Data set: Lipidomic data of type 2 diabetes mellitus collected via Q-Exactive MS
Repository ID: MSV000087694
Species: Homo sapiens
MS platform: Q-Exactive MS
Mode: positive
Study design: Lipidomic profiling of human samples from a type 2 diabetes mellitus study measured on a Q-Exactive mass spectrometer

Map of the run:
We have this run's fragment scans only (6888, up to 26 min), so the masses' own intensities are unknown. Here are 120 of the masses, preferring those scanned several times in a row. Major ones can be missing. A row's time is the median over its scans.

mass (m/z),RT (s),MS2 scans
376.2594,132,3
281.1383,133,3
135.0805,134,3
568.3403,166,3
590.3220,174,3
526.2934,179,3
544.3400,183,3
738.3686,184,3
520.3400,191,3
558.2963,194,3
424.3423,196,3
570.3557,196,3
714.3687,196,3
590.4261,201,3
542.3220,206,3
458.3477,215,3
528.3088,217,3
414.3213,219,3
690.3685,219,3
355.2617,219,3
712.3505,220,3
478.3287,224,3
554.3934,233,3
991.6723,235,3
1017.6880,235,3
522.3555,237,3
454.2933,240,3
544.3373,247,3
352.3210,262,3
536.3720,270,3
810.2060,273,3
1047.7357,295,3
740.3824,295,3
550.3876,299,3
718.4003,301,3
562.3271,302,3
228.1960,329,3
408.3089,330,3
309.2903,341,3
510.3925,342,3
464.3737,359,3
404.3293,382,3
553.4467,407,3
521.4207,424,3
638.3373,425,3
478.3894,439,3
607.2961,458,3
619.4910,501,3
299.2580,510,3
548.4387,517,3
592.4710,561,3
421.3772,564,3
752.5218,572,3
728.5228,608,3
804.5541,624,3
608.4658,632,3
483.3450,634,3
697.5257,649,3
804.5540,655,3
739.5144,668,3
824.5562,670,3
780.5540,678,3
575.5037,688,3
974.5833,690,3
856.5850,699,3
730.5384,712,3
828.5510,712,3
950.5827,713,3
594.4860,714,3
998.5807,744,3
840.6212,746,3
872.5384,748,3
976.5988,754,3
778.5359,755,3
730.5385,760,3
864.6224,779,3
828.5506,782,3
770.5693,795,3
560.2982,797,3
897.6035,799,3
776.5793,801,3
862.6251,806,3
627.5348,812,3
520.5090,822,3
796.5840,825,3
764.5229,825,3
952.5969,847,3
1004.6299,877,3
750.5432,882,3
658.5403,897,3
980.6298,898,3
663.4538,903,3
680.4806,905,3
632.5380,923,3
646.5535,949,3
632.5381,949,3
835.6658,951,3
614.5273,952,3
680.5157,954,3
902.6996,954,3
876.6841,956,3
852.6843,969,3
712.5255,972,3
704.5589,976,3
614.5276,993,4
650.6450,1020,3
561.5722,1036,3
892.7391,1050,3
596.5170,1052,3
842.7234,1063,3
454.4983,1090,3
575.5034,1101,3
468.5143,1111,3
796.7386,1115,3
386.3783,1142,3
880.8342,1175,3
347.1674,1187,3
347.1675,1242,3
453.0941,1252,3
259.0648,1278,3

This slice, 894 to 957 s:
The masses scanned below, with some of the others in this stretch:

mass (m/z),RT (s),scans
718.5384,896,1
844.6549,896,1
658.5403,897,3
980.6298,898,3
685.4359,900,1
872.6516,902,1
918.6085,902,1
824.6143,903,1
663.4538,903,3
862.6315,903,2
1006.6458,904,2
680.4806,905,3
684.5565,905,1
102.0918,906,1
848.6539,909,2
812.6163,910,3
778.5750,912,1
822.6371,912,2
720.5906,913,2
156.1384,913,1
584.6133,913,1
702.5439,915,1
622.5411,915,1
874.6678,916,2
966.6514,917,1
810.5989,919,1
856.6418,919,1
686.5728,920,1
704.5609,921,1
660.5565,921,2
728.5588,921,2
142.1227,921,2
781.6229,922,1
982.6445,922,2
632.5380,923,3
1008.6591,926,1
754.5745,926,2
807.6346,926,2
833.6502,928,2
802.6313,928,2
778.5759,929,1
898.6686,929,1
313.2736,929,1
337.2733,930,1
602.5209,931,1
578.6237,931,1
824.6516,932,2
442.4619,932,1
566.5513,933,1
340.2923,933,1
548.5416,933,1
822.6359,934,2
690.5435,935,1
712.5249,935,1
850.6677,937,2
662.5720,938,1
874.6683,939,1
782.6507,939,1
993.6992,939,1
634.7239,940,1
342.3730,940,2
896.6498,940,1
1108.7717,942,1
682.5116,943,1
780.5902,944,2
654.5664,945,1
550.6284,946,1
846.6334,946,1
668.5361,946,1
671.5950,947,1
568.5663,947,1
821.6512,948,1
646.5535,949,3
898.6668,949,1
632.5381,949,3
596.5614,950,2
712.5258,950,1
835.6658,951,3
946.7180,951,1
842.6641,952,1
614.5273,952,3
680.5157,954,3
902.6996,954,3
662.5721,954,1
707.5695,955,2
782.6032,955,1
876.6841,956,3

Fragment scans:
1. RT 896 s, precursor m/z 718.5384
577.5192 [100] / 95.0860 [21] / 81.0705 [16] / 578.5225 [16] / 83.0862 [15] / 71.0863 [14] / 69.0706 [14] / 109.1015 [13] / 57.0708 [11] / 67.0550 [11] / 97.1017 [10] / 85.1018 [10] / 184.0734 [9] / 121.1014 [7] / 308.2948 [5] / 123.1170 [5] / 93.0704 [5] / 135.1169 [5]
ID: The ion is C39H77NO8P+. A better scan would help confirm this.
Assigned peaks: 57.0708: C4H9+; 67.0550: C5H7+; 69.0706: C5H9+; 71.0863: C5H11+; 81.0705: C6H9+; 83.0862: C6H11+; 85.1018: C6H13+; 93.0704: C7H9+; 95.0860: C7H11+; 97.1017: C7H13+; 109.1015: C8H13+; 121.1014: C9H13+; 123.1170: C9H15+; 135.1169: C10H15+; 184.0734: C5H15NO4P+

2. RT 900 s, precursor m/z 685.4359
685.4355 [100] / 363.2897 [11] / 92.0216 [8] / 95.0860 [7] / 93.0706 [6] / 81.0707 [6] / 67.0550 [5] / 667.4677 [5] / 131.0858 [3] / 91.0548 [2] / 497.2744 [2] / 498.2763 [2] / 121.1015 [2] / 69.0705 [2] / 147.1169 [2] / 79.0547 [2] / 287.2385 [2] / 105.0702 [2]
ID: By mass alone: 147.1169 C11H15+, 131.0858 C10H11+, 121.1015 C9H13+, 105.0702 C8H9+, 95.0860 C7H11+, 93.0706 C7H9+, 91.0548 C7H7+, 81.0707 C6H9+, 79.0547 C6H7+, 69.0705 C5H9+, 67.0550 C5H7+. Commonly read as 91.0548 (benzyl or tropylium), though other structures fit. No confident formula. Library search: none.

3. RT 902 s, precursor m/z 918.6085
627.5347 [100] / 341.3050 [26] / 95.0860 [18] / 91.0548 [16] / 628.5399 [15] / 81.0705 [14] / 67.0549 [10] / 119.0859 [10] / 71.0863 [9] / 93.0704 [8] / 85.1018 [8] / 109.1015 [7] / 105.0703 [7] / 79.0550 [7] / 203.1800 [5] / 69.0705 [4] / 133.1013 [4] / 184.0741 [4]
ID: Ion formula probably C48H89NO13P+.

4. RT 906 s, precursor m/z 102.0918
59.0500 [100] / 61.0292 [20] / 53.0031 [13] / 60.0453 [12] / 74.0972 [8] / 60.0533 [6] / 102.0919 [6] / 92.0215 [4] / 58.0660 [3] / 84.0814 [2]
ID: Ion formula probably C5H12NO+.
Assigned peaks: 59.0500: C3H7O+; 60.0453: C2H6NO+; 74.0972: C4H12N+; 102.0919: precursor

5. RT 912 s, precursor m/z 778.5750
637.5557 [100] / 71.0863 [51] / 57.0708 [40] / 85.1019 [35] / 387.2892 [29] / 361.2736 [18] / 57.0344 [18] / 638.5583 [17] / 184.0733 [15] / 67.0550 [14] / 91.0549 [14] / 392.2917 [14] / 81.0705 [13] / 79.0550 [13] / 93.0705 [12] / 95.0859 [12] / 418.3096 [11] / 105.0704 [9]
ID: The ion is C45H81NO7P+. Likely class: Glycerophospholipids.
Assigned peaks: 57.0344: C3H5O+; 57.0708: C4H9+; 67.0550: C5H7+; 71.0863: C5H11+; 79.0550: C6H7+; 81.0705: C6H9+; 85.1019: C6H13+; 91.0549: C7H7+; 93.0705: C7H9+; 95.0859: C7H11+; 105.0704: C8H9+; 184.0733: C5H15NO4P+; 418.3096: C22H45NO4P+

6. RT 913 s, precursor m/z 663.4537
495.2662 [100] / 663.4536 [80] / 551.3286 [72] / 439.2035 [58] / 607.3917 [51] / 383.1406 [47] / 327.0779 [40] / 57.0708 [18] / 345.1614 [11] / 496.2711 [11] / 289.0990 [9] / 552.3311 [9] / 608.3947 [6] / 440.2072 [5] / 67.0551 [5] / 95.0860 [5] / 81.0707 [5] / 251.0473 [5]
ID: Likely Tris(2,4-di-tert-butylphenyl)phosphate, CC(C)(C)c1ccc(OP(=O)(Oc2ccc(C(C)(C)C)cc2C(C)(C)C)Oc2ccc(C(C)(C)C)cc2C(C)(C)C)c(C(C)(C)C)c1 (C42H63O4P, [M+H]+).

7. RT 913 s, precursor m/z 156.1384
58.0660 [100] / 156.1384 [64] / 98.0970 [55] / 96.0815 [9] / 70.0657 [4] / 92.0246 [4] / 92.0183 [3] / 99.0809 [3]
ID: Tentatively Triacetonamine, CC1(C)CC(=O)CC(C)(C)N1 (C9H17NO, [M+H]+).
Structure candidates for C9H17NO [M+H]+, most likely first: Triacetonamine, CC1(C)CC(=O)CC(C)(C)N1 (0.66); not listed (0.34)
Assigned peaks: 58.0660: C3H8N+; 70.0657: C4H8N+; 96.0815: C6H10N+; 98.0970: C6H12N+; 156.1384: precursor

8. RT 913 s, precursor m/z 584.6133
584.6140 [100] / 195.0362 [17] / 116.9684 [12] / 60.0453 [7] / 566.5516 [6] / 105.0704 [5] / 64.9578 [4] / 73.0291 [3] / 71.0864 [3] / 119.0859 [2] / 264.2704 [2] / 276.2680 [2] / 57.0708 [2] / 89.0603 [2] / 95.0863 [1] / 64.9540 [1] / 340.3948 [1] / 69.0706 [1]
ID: By mass alone: 119.0859 C9H11+, 105.0704 C8H9+, 95.0863 C7H11+, 89.0603 C4H9O2+, 73.0291 C3H5O2+, 69.0706 C5H9+. No confident formula. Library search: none.

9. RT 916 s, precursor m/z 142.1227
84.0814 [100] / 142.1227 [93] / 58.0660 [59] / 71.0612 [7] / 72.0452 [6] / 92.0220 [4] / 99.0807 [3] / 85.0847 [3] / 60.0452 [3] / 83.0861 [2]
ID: Ion C8H16NO+, likely [M+H]+ of C8H15NO; structure open.
Assigned peaks: 58.0660: C3H8N+; 72.0452: C3H6NO+; 84.0814: C5H10N+; 142.1227: precursor

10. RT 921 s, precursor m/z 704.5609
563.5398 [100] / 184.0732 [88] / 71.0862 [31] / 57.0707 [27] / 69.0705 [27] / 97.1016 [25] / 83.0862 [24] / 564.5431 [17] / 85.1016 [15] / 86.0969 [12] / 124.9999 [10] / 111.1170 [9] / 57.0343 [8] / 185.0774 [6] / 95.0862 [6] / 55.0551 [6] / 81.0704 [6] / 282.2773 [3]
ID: The ion is C39H79NO7P+. Likely class: Glycerophospholipids.
Assigned peaks: 55.0551: C4H7+; 57.0343: C3H5O+; 57.0707: C4H9+; 69.0705: C5H9+; 71.0862: C5H11+; 81.0704: C6H9+; 83.0862: C6H11+; 85.1016: C6H13+; 86.0969: C5H12N+; 95.0862: C7H11+; 97.1016: C7H13+; 111.1170: C8H15+; 124.9999: C2H6O4P+; 184.0732: C5H15NO4P+

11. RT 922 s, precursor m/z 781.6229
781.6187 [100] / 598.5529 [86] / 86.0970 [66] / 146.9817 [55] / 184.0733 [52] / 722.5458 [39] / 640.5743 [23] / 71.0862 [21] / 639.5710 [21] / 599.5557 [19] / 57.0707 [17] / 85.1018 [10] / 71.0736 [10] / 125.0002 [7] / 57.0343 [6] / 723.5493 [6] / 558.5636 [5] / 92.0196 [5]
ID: Ion formula probably C43H87N2NaO6P+.
Assigned peaks: 57.0343: C3H5O+; 57.0707: C4H9+; 71.0862: C5H11+; 85.1018: C6H13+; 86.0970: C5H12N+; 558.5636: C38H72NO+; 781.6187: precursor

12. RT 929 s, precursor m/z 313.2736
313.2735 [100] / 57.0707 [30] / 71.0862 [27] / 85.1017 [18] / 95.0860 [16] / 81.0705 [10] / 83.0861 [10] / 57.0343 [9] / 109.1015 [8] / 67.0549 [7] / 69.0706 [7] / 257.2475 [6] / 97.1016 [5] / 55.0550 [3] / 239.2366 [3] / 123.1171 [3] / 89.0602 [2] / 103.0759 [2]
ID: Probably MG 16:0, C19H38O4, as [M+H-H2O]+.
Assigned peaks: 55.0550: C4H7+; 57.0343: C3H5O+; 57.0707: C4H9+; 67.0549: C5H7+; 69.0706: C5H9+; 71.0862: C5H11+; 81.0705: C6H9+; 83.0861: C6H11+; 85.1017: C6H13+; 95.0860: C7H11+; 97.1016: C7H13+; 103.0759: C5H11O2+; 109.1015: C8H13+; 123.1171: C9H15+; 313.2735: precursor

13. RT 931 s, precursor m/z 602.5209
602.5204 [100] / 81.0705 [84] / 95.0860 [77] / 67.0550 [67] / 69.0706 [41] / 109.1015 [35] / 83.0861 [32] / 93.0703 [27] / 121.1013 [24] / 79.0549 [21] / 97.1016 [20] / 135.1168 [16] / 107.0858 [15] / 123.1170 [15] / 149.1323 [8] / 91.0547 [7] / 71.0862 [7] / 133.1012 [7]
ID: By mass alone: 133.1012 C10H13+, 123.1170 C9H15+, 121.1013 C9H13+, 109.1015 C8H13+, 107.0858 C8H11+, 97.1016 C7H13+, 95.0860 C7H11+, 93.0703 C7H9+, 91.0547 C7H7+, 83.0861 C6H11+, 81.0705 C6H9+, 79.0549 C6H7+, 71.0862 C5H11+, 69.0706 C5H9+, 67.0550 C5H7+. No confident formula. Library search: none.

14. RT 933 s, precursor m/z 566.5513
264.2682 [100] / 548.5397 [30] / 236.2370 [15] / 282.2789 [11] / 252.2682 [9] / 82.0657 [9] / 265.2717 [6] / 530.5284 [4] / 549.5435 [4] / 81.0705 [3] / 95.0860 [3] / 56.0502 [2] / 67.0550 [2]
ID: ceramide; Cer 18:1;O2/18:0; C36H71NO3; [M+H]+.
Assigned peaks: 82.0657: C5H8N+

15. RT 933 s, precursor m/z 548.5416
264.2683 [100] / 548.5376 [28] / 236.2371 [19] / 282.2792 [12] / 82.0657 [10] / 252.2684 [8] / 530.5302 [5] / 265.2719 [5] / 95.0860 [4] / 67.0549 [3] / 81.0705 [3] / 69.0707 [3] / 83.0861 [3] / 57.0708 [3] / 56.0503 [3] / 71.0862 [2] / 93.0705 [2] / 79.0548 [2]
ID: Elutes with scan 14, and together they fit one molecule, C36H71NO3, as [M+H]+ there and [M+H-H2O]+ here. The ion is then C36H70NO2+.

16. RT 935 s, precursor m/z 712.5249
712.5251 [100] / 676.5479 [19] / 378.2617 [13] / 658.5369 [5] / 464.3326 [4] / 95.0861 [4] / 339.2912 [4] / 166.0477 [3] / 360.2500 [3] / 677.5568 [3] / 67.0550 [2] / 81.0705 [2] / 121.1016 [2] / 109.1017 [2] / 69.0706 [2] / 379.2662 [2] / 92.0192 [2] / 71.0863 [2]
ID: By mass alone: 121.1016 C9H13+, 109.1017 C8H13+, 95.0861 C7H11+, 81.0705 C6H9+, 71.0863 C5H11+, 69.0706 C5H9+, 67.0550 C5H7+. No confident formula. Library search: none.

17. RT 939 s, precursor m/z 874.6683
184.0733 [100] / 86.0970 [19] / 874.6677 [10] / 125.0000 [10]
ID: ether phosphatidylcholine; PC O-44:7; C52H92NO7P; [M+H]+.
Assigned peaks: 86.0970: C5H12N+; 125.0000: C2H6O4P+; 184.0733: C5H15NO4P+; 874.6677: precursor

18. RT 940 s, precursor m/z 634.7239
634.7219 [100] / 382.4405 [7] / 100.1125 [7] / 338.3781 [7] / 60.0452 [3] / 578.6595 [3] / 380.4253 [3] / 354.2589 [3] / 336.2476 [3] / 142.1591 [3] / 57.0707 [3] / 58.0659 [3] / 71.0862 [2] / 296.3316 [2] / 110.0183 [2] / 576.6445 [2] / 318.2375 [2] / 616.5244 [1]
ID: The ion is C44H92N+.

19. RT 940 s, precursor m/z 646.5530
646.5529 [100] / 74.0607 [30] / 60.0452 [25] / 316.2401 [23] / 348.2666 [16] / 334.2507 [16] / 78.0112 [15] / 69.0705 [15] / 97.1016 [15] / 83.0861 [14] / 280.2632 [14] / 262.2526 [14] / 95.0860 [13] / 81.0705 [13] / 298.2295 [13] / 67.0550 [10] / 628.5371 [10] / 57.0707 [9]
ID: By mass alone: 97.1016 C7H13+, 95.0860 C7H11+, 83.0861 C6H11+, 81.0705 C6H9+, 74.0607 C3H8NO+, 69.0705 C5H9+, 67.0550 C5H7+, 60.0452 C2H6NO+. Formula candidates: C37H77NO5P+, score 0.15. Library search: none.

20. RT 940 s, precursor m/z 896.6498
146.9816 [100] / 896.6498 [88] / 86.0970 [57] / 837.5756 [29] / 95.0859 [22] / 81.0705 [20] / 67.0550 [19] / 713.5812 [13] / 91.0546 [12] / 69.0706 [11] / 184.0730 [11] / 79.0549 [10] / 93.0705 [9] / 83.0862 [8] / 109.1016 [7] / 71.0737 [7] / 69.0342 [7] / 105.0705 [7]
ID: Comes out with scan 17, and together they fit one molecule, C52H92NO7P, as [M+H]+ there and [M+Na]+ here. Probably PC O-44:7, C52H92NO7P, as [M+Na]+. This ion alone may not settle the call.
Assigned peaks: 67.0550: C5H7+; 69.0342: C4H5O+; 69.0706: C5H9+; 79.0549: C6H7+; 81.0705: C6H9+; 83.0862: C6H11+; 86.0970: C5H12N+; 91.0546: C7H7+; 93.0705: C7H9+; 95.0859: C7H11+; 105.0705: C8H9+; 109.1016: C8H13+; 146.9816: C2H5NaO4P+; 896.6498: precursor

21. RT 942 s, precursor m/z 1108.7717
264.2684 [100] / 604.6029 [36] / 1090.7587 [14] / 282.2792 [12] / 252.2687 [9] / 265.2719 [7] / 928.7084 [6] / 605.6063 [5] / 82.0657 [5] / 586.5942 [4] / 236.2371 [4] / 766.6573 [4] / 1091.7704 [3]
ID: The ion is C58H110NO18+.

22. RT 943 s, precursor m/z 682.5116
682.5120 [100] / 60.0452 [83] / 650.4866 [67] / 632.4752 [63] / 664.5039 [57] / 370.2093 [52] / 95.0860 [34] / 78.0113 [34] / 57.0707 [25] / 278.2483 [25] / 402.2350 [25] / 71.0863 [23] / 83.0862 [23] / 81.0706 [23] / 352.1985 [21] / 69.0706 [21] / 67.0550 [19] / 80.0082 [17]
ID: Losses from the precursor: H2O to 664.5039, CH4O to 650.4866. By mass alone: 95.0860 C7H11+, 83.0862 C6H11+, 81.0706 C6H9+, 71.0863 C5H11+, 69.0706 C5H9+, 67.0550 C5H7+. No confident formula. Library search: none.

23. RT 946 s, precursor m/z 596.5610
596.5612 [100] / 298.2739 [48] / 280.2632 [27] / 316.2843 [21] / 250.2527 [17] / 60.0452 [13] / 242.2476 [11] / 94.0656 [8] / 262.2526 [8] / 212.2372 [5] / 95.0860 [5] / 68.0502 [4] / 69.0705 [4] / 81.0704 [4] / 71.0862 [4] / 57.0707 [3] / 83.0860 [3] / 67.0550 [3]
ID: Ion formula probably C37H74NO4+.

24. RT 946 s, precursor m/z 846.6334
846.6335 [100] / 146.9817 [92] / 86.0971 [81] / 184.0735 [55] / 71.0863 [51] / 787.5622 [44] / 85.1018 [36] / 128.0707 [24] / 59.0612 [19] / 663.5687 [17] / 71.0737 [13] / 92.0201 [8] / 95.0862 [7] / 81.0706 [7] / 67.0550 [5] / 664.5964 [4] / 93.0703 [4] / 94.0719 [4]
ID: Ion formula probably C48H90NNaO7P+.
Assigned peaks: 67.0550: C5H7+; 71.0863: C5H11+; 81.0706: C6H9+; 85.1018: C6H13+; 86.0971: C5H12N+; 93.0703: C7H9+; 95.0862: C7H11+; 128.0707: C6H10NO2+; 146.9817: C2H5NaO4P+; 787.5622: C45H81NaO7P+; 846.6335: precursor

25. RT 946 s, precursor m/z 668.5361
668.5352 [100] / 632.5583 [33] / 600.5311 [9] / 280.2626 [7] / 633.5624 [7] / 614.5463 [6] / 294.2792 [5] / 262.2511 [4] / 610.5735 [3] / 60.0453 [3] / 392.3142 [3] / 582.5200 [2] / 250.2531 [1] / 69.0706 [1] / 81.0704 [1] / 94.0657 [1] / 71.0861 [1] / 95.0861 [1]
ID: Likely inorganic or metal-containing ion. A better scan would help confirm this.

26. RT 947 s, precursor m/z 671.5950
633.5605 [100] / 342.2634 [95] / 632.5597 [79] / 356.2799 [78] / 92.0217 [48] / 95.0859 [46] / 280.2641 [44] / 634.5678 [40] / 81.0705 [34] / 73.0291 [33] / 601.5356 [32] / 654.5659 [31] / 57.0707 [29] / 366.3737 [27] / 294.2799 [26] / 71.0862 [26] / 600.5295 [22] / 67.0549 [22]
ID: By mass alone: 95.0859 C7H11+, 81.0705 C6H9+, 73.0291 C3H5O2+, 71.0862 C5H11+, 67.0549 C5H7+. No confident formula. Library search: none.

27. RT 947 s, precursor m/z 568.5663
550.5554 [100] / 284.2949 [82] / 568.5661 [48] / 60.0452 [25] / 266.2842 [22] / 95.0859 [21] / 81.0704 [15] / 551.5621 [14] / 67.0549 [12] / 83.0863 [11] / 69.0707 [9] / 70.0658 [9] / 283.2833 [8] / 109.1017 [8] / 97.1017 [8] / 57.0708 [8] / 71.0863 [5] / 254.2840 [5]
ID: Probably Cer 36:0;O2, C36H73NO3, as [M+H]+.

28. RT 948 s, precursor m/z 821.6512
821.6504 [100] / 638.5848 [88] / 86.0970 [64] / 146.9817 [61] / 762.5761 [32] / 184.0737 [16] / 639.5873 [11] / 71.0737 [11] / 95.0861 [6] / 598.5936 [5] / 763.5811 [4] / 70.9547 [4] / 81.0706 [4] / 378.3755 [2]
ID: The ion is C46H91N2NaO6P+. Likely class: Sphingolipids.
Assigned peaks: 81.0706: C6H9+; 86.0970: C5H12N+; 95.0861: C7H11+; 146.9817: C2H5NaO4P+; 821.6504: precursor

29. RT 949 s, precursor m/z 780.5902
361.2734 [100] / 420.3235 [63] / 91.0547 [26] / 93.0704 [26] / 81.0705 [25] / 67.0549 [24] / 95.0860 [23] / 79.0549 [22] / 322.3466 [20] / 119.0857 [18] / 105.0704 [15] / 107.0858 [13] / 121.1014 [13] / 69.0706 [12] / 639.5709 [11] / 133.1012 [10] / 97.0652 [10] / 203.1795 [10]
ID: The ion is C45H83NO7P+. Likely class: Glycerophospholipids.
Assigned peaks: 67.0549: C5H7+; 69.0706: C5H9+; 79.0549: C6H7+; 81.0705: C6H9+; 91.0547: C7H7+; 93.0704: C7H9+; 95.0860: C7H11+; 97.0652: C6H9O+; 105.0704: C8H9+; 107.0858: C8H11+; 119.0857: C9H11+; 121.1014: C9H13+; 133.1012: C10H13+; 203.1795: C15H23+

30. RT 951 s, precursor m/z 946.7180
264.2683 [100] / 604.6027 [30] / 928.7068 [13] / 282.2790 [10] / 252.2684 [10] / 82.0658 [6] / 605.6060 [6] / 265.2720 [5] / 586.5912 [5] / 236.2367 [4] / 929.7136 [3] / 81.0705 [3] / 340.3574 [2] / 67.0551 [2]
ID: The ion is C52H100NO13+.

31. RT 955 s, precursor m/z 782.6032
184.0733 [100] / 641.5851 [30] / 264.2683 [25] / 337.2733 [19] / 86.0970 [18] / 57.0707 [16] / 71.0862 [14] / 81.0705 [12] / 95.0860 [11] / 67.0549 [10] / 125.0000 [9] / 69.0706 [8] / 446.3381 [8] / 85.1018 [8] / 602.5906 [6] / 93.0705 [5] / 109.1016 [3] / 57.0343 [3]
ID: Ion formula probably C45H85NO7P+. A better scan would help confirm this.
Assigned peaks: 57.0707: C4H9+; 67.0549: C5H7+; 69.0706: C5H9+; 71.0862: C5H11+; 81.0705: C6H9+; 85.1018: C6H13+; 86.0970: C5H12N+; 93.0705: C7H9+; 95.0860: C7H11+; 125.0000: C2H6O4P+; 184.0733: C5H15NO4P+; 602.5906: C40H76NO2+

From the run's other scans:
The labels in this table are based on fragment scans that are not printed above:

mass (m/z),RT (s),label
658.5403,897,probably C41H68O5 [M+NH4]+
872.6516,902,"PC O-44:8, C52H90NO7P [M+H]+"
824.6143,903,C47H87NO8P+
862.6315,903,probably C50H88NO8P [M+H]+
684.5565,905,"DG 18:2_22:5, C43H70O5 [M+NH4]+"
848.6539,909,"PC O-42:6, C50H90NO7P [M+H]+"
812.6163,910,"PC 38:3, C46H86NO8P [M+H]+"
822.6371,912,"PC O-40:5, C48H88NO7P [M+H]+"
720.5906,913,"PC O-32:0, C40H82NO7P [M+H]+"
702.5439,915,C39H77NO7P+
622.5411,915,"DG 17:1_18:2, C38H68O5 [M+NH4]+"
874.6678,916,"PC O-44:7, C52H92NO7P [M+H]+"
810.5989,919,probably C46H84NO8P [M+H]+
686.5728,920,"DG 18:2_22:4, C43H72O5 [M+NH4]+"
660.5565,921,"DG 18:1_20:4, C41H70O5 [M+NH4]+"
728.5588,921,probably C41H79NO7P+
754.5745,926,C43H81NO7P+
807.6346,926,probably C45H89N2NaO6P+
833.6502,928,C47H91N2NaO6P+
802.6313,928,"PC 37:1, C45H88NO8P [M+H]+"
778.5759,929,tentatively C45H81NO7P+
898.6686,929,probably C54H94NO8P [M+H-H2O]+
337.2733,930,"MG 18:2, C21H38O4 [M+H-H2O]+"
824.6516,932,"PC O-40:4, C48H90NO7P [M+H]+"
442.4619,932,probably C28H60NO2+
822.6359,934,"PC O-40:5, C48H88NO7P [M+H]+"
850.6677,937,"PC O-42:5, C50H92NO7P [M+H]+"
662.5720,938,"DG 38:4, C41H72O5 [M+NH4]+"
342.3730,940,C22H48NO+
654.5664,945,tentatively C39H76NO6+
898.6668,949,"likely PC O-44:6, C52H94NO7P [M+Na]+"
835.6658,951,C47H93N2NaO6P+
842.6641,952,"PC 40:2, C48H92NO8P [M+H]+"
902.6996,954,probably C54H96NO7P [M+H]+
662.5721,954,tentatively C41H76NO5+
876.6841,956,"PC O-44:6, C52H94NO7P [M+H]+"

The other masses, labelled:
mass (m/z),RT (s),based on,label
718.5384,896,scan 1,probably C39H77NO8P+
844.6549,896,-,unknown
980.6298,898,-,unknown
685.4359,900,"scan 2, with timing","probably [M+Na]+ of the molecule that gives 663.4538 (likely Tris(2,4-di-tert-butylphenyl)phosphate), usually a lab contaminant"
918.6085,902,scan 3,tentatively C48H89NO13P+
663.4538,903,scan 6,"likely Tris(2,4-di-tert-butylphenyl)phosphate, C42H63O4P [M+H]+, usually a lab contaminant"
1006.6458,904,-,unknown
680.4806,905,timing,"probably [M+NH4]+ of the molecule that gives 663.4538 (likely Tris(2,4-di-tert-butylphenyl)phosphate), usually a lab contaminant"
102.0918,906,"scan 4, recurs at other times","tentatively C5H12NO+ (perhaps background, or a peak's tail)"
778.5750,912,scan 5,C45H81NO7P+
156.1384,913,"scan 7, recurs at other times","tentatively Triacetonamine, C9H17NO [M+H]+, usually a lab contaminant (perhaps background, or a peak's tail)"
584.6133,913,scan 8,unknown
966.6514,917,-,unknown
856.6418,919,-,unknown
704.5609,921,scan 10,C39H79NO7P+
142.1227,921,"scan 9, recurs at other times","probably C8H15NO [M+H]+ (perhaps background, or a peak's tail)"
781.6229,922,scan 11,tentatively C43H87N2NaO6P+
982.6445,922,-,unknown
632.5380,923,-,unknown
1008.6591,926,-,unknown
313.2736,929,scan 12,"likely MG 16:0, C19H38O4 [M+H-H2O]+"
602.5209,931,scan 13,unknown
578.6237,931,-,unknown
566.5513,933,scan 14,"Cer 18:1;O2/18:0, C36H71NO3 [M+H]+"
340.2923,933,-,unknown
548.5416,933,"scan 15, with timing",probably [M+H-H2O]+ of the molecule that gives 566.5513 (Cer 18:1;O2/18:0)
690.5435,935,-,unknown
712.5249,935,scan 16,unknown
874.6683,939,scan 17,"PC O-44:7, C52H92NO7P [M+H]+"
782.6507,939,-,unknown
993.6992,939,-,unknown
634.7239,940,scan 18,probably C44H92N+
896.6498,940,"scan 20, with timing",probably [M+Na]+ of the molecule that gives 874.6683 (PC O-44:7)
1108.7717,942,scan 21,probably C58H110NO18+
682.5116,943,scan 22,unknown
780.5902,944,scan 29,C45H83NO7P+
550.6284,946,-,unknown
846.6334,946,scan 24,tentatively C48H90NNaO7P+
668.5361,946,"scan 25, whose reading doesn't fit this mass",unknown
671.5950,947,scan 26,unknown
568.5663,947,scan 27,"likely Cer 36:0;O2, C36H73NO3 [M+H]+"
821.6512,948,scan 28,C46H91N2NaO6P+
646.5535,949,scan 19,unknown
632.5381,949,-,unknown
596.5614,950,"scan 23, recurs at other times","tentatively C37H74NO4+ (perhaps background, or a peak's tail)"
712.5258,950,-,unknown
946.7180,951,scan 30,probably C52H100NO13+
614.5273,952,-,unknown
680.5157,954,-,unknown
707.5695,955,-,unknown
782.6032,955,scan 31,tentatively C45H85NO7P+

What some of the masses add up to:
- At 903 s, 3 masses probably come from one molecule, likely Tris(2,4-di-tert-butylphenyl)phosphate (C42H63O4P), usually a lab contaminant: 663.4538 [M+H]+, 685.4359 [M+Na]+ and 680.4806 [M+NH4]+.
- At 933 s, 2 masses probably come from one molecule, Cer 18:1;O2/18:0 (C36H71NO3): 566.5513 [M+H]+ and 548.5416 [M+H-H2O]+.
- At 939 s, 2 masses probably come from one molecule, PC O-44:7 (C52H92NO7P): 874.6683 [M+H]+ and 896.6498 [M+Na]+.